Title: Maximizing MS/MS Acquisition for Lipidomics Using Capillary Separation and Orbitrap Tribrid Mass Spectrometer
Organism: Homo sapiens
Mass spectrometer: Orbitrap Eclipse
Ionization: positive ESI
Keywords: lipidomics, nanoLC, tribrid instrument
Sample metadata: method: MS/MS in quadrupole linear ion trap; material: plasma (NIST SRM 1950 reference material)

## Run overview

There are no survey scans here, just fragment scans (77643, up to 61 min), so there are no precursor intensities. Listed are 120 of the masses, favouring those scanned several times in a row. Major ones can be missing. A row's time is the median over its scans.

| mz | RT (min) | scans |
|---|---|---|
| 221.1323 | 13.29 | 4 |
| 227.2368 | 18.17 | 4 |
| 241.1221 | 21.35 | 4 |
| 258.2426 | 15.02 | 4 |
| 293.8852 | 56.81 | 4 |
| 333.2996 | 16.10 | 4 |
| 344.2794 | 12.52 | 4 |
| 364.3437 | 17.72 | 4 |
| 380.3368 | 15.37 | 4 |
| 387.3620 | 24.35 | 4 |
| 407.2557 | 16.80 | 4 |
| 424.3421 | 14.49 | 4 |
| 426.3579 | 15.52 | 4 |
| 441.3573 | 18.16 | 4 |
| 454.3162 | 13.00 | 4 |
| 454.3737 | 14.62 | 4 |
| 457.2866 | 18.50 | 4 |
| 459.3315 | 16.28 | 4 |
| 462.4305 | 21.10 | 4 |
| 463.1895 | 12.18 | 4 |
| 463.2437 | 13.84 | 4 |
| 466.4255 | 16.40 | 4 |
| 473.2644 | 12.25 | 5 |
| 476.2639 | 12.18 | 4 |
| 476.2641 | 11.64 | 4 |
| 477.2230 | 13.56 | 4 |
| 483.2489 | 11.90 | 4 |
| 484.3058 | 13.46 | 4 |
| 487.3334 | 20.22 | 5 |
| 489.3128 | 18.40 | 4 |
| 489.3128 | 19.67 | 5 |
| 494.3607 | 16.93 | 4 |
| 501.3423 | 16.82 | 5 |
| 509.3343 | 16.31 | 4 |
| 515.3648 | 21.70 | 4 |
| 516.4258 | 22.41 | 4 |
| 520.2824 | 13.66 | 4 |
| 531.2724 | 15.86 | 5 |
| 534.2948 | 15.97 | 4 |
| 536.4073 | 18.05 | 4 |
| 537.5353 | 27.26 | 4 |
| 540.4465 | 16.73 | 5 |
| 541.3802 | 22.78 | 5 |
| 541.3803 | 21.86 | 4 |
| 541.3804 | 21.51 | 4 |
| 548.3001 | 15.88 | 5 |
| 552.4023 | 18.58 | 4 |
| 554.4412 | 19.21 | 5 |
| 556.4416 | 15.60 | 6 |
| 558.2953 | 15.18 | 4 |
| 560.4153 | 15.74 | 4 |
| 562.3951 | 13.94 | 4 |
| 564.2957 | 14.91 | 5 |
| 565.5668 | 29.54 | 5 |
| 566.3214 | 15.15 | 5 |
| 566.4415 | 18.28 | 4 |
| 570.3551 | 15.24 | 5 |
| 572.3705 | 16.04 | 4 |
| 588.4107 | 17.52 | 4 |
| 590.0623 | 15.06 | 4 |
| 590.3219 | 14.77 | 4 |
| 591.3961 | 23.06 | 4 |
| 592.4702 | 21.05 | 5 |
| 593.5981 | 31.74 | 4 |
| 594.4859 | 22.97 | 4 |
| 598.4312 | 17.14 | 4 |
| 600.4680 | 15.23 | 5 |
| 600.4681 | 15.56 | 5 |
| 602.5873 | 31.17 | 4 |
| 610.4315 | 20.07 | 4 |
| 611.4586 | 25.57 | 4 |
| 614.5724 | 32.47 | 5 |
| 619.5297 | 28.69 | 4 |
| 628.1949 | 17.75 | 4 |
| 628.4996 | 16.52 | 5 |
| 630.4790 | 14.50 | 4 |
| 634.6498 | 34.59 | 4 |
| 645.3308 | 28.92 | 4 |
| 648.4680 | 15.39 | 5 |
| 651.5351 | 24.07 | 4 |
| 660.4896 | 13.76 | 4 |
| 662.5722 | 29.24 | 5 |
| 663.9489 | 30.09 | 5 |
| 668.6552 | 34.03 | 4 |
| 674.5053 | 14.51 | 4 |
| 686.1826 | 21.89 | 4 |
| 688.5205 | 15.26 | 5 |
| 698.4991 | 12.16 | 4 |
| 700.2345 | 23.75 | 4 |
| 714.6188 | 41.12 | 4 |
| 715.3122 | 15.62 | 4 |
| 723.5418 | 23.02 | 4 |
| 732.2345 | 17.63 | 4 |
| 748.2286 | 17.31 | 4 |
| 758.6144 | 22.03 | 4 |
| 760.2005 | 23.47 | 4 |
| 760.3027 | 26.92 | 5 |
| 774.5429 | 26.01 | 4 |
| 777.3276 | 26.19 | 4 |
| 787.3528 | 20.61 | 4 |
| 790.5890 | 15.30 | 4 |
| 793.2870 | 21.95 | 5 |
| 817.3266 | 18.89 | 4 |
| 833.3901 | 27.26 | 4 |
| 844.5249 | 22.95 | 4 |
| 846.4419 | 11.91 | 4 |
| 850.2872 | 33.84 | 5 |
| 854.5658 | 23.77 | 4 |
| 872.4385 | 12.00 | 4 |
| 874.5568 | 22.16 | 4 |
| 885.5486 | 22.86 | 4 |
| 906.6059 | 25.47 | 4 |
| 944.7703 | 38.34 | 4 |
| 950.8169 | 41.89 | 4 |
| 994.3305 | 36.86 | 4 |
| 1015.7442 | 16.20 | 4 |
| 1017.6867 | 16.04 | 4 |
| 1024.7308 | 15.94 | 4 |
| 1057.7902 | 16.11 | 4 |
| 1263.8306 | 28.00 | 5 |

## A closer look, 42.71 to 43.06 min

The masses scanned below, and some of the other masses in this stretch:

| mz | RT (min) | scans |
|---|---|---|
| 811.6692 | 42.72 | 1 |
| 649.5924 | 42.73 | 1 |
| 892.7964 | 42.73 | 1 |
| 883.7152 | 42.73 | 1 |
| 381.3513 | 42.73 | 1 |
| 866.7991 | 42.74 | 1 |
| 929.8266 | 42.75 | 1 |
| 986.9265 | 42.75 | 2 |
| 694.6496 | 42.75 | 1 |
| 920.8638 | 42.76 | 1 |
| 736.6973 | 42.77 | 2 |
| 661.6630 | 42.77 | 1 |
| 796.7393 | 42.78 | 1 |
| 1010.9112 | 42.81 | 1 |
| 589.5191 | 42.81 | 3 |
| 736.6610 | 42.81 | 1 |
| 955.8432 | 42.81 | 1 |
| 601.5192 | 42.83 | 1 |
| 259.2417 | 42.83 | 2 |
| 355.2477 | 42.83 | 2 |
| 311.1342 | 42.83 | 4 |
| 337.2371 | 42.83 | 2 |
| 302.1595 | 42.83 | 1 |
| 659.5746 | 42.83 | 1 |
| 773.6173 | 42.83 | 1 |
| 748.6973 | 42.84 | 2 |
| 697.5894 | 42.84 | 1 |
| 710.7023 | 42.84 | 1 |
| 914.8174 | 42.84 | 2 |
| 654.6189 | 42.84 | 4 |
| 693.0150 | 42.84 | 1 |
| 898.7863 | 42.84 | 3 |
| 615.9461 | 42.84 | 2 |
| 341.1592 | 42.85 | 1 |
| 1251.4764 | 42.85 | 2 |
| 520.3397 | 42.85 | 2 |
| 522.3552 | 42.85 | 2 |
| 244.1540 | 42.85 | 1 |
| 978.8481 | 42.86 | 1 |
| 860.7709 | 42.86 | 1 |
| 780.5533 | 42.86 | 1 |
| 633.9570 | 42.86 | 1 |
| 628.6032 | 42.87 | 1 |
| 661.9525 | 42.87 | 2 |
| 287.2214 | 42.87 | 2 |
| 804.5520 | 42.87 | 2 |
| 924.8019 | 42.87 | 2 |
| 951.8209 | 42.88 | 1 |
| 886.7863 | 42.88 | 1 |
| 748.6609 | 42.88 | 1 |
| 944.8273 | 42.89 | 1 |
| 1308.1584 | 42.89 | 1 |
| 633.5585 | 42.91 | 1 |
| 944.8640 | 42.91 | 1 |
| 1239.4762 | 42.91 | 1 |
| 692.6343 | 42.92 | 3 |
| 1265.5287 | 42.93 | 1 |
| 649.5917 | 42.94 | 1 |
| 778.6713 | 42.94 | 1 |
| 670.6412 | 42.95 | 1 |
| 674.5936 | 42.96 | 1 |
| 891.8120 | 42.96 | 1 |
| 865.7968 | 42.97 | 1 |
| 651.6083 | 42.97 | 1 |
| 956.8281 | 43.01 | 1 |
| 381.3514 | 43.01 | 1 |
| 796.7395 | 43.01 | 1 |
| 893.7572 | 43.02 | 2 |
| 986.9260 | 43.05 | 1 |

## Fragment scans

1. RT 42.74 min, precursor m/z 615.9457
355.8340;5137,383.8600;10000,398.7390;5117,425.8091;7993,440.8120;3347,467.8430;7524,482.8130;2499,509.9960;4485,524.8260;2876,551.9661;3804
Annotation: Likely inorganic or metal-containing ion.

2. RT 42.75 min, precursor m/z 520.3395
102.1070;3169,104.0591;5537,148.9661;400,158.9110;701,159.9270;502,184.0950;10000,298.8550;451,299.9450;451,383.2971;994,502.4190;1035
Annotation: The ion is C26H51NO7P+. This scan alone may not settle the call.

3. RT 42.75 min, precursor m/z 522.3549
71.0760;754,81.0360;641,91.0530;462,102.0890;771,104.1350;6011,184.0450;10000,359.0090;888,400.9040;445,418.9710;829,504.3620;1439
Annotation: Best ion formula, uncertain: C26H53NO7P+.

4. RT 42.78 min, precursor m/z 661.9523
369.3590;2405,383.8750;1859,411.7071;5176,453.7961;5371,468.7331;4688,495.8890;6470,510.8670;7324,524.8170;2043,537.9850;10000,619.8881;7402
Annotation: Likely inorganic or metal-containing ion.

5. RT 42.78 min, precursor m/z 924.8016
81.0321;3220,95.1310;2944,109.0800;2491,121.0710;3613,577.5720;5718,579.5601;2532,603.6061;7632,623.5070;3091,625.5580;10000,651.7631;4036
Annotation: The ion is C59H106NO6+.

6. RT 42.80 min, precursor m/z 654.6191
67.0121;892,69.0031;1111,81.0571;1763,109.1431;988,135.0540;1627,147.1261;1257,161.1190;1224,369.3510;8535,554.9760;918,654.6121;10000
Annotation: Formula only (level 4): ion C44H80NO2+; adduct uncertain.
Peaks: m/z 654.6121 C44H80NO2+ precursor; m/z 369.3510 C27H45+; m/z 161.1190 C11H15N+•

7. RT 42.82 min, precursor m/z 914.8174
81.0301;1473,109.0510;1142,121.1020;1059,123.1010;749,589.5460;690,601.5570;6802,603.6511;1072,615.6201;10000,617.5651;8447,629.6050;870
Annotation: Best ion formula, uncertain: C58H108NO6+.

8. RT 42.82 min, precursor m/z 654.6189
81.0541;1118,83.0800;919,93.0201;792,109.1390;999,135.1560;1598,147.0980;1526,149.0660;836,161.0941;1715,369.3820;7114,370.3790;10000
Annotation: Best ion formula, uncertain: C44H80NO2+. Much of the strong signal is not assigned to this ion.

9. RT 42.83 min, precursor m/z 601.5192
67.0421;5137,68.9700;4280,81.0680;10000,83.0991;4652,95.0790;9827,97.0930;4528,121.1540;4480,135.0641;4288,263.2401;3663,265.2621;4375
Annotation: Best ion formula, uncertain: C39H69O4+.

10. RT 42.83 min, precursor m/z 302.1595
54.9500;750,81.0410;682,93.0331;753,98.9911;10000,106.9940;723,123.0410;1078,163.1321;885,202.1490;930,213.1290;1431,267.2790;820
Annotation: The ion is C14H24NO6+. This scan alone may not settle the call. Much of the strong signal is not assigned to this ion.

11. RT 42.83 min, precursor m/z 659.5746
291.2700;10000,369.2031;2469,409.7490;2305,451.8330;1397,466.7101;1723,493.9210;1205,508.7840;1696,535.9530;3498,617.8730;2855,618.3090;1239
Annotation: Best ion formula, uncertain: C44H76NaO2+. Another ion of the same compound would help confirm this.

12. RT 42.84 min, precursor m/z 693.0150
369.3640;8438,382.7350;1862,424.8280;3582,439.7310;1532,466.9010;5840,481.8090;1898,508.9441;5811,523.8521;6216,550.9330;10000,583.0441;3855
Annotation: Likely inorganic or metal-containing ion.

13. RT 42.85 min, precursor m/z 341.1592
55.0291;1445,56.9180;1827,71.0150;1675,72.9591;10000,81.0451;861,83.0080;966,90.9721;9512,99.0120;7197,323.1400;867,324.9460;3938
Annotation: No confident match or formula.

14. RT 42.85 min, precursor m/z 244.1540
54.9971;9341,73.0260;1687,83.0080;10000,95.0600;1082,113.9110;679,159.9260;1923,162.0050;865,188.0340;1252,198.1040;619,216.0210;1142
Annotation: Best ion formula, uncertain: C12H22NO4+. This scan alone may not settle the call. Much of the strong signal is not assigned to this ion.

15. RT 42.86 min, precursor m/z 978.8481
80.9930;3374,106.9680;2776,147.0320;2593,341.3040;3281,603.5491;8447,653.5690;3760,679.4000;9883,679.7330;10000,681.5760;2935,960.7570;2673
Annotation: The ion is C63H112NO6+.

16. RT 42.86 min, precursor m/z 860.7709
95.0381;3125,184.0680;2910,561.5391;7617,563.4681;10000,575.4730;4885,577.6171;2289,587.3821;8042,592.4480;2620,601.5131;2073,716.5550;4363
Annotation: Best ion formula, uncertain: C54H102NO6+. Much of the strong signal is not assigned to this ion.

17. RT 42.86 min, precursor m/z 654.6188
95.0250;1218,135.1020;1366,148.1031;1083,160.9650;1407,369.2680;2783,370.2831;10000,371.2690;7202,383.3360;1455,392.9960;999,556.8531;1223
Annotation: The ion is C44H80NO2+. This scan alone may not settle the call. Much of the strong signal is not assigned to this ion.

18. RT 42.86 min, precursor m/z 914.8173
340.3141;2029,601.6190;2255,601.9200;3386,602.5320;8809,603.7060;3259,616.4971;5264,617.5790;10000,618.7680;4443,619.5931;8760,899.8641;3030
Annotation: Best ion formula, uncertain: C58H108NO6+.

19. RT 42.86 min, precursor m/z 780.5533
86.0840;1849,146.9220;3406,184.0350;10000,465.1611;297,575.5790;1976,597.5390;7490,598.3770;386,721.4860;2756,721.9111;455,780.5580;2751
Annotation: Best ion formula, uncertain: C44H79NO8P+. This scan alone may not settle the call.

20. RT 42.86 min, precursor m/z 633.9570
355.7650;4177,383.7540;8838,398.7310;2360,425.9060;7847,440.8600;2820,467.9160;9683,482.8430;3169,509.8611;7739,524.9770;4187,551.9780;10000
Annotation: Likely inorganic or metal-containing ion.

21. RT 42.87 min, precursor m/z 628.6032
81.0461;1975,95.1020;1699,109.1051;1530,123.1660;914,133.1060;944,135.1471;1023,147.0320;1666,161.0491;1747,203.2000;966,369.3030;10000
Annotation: Best ion formula, uncertain: C42H78NO2+. This scan alone may not settle the call. Much of the strong signal is not assigned to this ion.

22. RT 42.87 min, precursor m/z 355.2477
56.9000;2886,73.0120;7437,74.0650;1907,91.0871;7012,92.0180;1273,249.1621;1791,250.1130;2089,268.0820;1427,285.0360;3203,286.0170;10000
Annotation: Likely siloxane background ion. This scan alone may not settle the call.

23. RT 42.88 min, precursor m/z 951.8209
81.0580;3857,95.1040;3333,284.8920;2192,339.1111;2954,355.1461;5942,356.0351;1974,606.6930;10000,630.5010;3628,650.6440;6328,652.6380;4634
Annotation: Best ion formula, uncertain: C61H108NO6+. The selected precursor is its M+1 isotope peak.

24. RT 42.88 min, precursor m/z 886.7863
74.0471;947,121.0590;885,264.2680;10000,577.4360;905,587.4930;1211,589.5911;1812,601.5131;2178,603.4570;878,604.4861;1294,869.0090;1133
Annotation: The ion is C56H104NO6+.
Peaks: m/z 589.5911 C40H77O2+; m/z 264.2680 C18H34N+

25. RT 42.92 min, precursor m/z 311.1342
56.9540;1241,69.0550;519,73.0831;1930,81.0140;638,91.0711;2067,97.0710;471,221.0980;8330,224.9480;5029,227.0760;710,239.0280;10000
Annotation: Likely siloxane background ion. This scan alone may not settle the call.

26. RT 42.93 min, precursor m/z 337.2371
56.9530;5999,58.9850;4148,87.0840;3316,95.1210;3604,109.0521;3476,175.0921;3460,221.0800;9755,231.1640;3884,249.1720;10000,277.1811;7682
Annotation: Best ion formula, uncertain: C20H33O4+. Much of the strong signal is not assigned to this ion.

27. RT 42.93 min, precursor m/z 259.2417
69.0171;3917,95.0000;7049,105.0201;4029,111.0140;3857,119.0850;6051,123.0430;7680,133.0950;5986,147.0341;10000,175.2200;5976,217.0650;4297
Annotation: Not annotated.

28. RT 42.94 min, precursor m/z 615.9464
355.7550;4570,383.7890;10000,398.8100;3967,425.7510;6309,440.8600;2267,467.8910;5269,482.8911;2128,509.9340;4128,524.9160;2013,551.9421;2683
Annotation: Likely inorganic or metal-containing ion.

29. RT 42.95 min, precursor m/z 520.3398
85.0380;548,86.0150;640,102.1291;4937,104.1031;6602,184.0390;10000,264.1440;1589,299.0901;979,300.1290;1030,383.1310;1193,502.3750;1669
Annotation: Tentatively the lipid LPC 18:2 (C26H50NO7P, [M+H]+).

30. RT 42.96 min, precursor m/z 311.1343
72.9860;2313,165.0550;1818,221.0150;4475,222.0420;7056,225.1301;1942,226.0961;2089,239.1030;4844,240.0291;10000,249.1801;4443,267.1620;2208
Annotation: Likely siloxane background ion. This scan alone may not settle the call.

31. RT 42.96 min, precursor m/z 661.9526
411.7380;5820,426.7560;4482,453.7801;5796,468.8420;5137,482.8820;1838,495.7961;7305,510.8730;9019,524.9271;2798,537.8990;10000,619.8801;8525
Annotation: Likely inorganic or metal-containing ion.

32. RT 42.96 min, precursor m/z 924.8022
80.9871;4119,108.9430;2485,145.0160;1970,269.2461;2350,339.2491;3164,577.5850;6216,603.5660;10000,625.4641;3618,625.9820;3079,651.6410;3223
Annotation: Best ion formula, uncertain: C59H106NO6+.

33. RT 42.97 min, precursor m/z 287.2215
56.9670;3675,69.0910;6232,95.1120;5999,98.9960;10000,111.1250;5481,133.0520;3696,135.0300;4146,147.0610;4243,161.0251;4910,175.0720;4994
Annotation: No annotation.

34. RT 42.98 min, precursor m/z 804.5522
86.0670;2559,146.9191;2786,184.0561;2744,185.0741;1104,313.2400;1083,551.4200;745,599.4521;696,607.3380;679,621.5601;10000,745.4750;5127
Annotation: Best ion formula, uncertain: C44H80NNaO8P+.
Peaks: m/z 745.4750 C41H71NaO8P+; m/z 621.5601 C43H73O2+; m/z 313.2400 C21H31NO+•

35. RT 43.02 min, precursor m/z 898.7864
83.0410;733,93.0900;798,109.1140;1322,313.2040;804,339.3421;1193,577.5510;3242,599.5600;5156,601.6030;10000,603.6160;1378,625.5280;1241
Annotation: Best ion formula, uncertain: C57H104NO6+.

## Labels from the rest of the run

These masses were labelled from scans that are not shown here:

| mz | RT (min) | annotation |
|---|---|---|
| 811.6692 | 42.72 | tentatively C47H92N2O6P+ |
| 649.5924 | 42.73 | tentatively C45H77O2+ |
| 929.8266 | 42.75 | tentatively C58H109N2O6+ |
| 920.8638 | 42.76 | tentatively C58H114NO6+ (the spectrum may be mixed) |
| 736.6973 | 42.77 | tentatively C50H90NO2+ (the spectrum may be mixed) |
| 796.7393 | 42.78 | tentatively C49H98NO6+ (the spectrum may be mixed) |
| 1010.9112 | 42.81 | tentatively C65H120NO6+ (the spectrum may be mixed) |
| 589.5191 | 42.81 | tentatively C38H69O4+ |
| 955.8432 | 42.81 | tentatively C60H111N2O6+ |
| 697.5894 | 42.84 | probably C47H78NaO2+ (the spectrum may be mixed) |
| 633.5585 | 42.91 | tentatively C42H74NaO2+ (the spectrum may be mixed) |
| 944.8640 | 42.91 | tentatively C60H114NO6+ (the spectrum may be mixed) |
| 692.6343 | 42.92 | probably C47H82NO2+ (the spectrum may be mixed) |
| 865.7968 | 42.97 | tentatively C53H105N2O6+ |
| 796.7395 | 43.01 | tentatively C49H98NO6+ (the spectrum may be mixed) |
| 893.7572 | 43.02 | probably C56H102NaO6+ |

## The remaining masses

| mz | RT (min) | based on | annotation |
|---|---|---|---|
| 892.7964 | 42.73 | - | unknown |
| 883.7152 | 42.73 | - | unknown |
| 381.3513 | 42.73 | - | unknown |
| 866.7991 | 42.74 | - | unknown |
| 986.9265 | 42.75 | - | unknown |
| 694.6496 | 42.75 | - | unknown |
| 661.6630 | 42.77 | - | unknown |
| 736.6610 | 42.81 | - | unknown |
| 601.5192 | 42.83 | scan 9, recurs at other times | tentatively C39H69O4+ (perhaps background, or a peak's tail) |
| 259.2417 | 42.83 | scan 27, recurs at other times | unknown (perhaps background, or a peak's tail) |
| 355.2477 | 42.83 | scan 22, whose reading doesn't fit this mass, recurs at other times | unknown (perhaps background, or a peak's tail) |
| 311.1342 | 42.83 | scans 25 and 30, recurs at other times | probably a siloxane background ion (perhaps background, or a peak's tail) |
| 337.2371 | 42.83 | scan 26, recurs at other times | tentatively C20H33O4+ (the spectrum may be mixed) (perhaps background, or a peak's tail) |
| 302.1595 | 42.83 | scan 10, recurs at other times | probably C14H24NO6+ (the spectrum may be mixed) (perhaps background, or a peak's tail) |
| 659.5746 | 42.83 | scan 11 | tentatively C44H76NaO2+ |
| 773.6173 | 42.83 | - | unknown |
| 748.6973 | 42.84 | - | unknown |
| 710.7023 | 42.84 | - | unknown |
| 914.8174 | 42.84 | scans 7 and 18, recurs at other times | tentatively C58H108NO6+ (perhaps background, or a peak's tail) |
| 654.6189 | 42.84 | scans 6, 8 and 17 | C44H80NO2+ |
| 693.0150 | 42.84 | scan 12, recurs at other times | probably an inorganic or metal-containing ion (perhaps background, or a peak's tail) |
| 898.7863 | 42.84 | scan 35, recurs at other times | tentatively C57H104NO6+ (perhaps background, or a peak's tail) |
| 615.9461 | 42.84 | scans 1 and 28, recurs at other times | probably an inorganic or metal-containing ion (perhaps background, or a peak's tail) |
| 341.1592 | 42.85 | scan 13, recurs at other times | unknown (perhaps background, or a peak's tail) |
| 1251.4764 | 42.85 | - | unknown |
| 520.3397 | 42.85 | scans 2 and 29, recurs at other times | tentatively LPC 18:2, C26H50NO7P [M+H]+ (perhaps background, or a peak's tail) |
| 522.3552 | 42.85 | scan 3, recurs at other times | tentatively C26H53NO7P+ (perhaps background, or a peak's tail) |
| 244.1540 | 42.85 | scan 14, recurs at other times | tentatively C12H22NO4+ (the spectrum may be mixed) (perhaps background, or a peak's tail) |
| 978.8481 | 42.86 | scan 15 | probably C63H112NO6+ |
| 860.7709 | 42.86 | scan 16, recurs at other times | tentatively C54H102NO6+ (the spectrum may be mixed) (perhaps background, or a peak's tail) |
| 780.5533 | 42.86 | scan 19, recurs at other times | tentatively C44H79NO8P+ (perhaps background, or a peak's tail) |
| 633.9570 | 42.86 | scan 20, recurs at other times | probably an inorganic or metal-containing ion (perhaps background, or a peak's tail) |
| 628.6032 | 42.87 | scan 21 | tentatively C42H78NO2+ (the spectrum may be mixed) |
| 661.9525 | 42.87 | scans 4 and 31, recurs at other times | probably an inorganic or metal-containing ion (perhaps background, or a peak's tail) |
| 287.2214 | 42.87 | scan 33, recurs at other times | unknown (perhaps background, or a peak's tail) |
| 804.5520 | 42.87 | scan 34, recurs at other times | tentatively C44H80NNaO8P+ (perhaps background, or a peak's tail) |
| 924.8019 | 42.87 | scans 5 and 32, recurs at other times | probably C59H106NO6+ (perhaps background, or a peak's tail) |
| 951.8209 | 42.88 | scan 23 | perhaps an isotope peak of C61H108NO6+ |
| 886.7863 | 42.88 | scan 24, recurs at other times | C56H104NO6+ (perhaps background, or a peak's tail) |
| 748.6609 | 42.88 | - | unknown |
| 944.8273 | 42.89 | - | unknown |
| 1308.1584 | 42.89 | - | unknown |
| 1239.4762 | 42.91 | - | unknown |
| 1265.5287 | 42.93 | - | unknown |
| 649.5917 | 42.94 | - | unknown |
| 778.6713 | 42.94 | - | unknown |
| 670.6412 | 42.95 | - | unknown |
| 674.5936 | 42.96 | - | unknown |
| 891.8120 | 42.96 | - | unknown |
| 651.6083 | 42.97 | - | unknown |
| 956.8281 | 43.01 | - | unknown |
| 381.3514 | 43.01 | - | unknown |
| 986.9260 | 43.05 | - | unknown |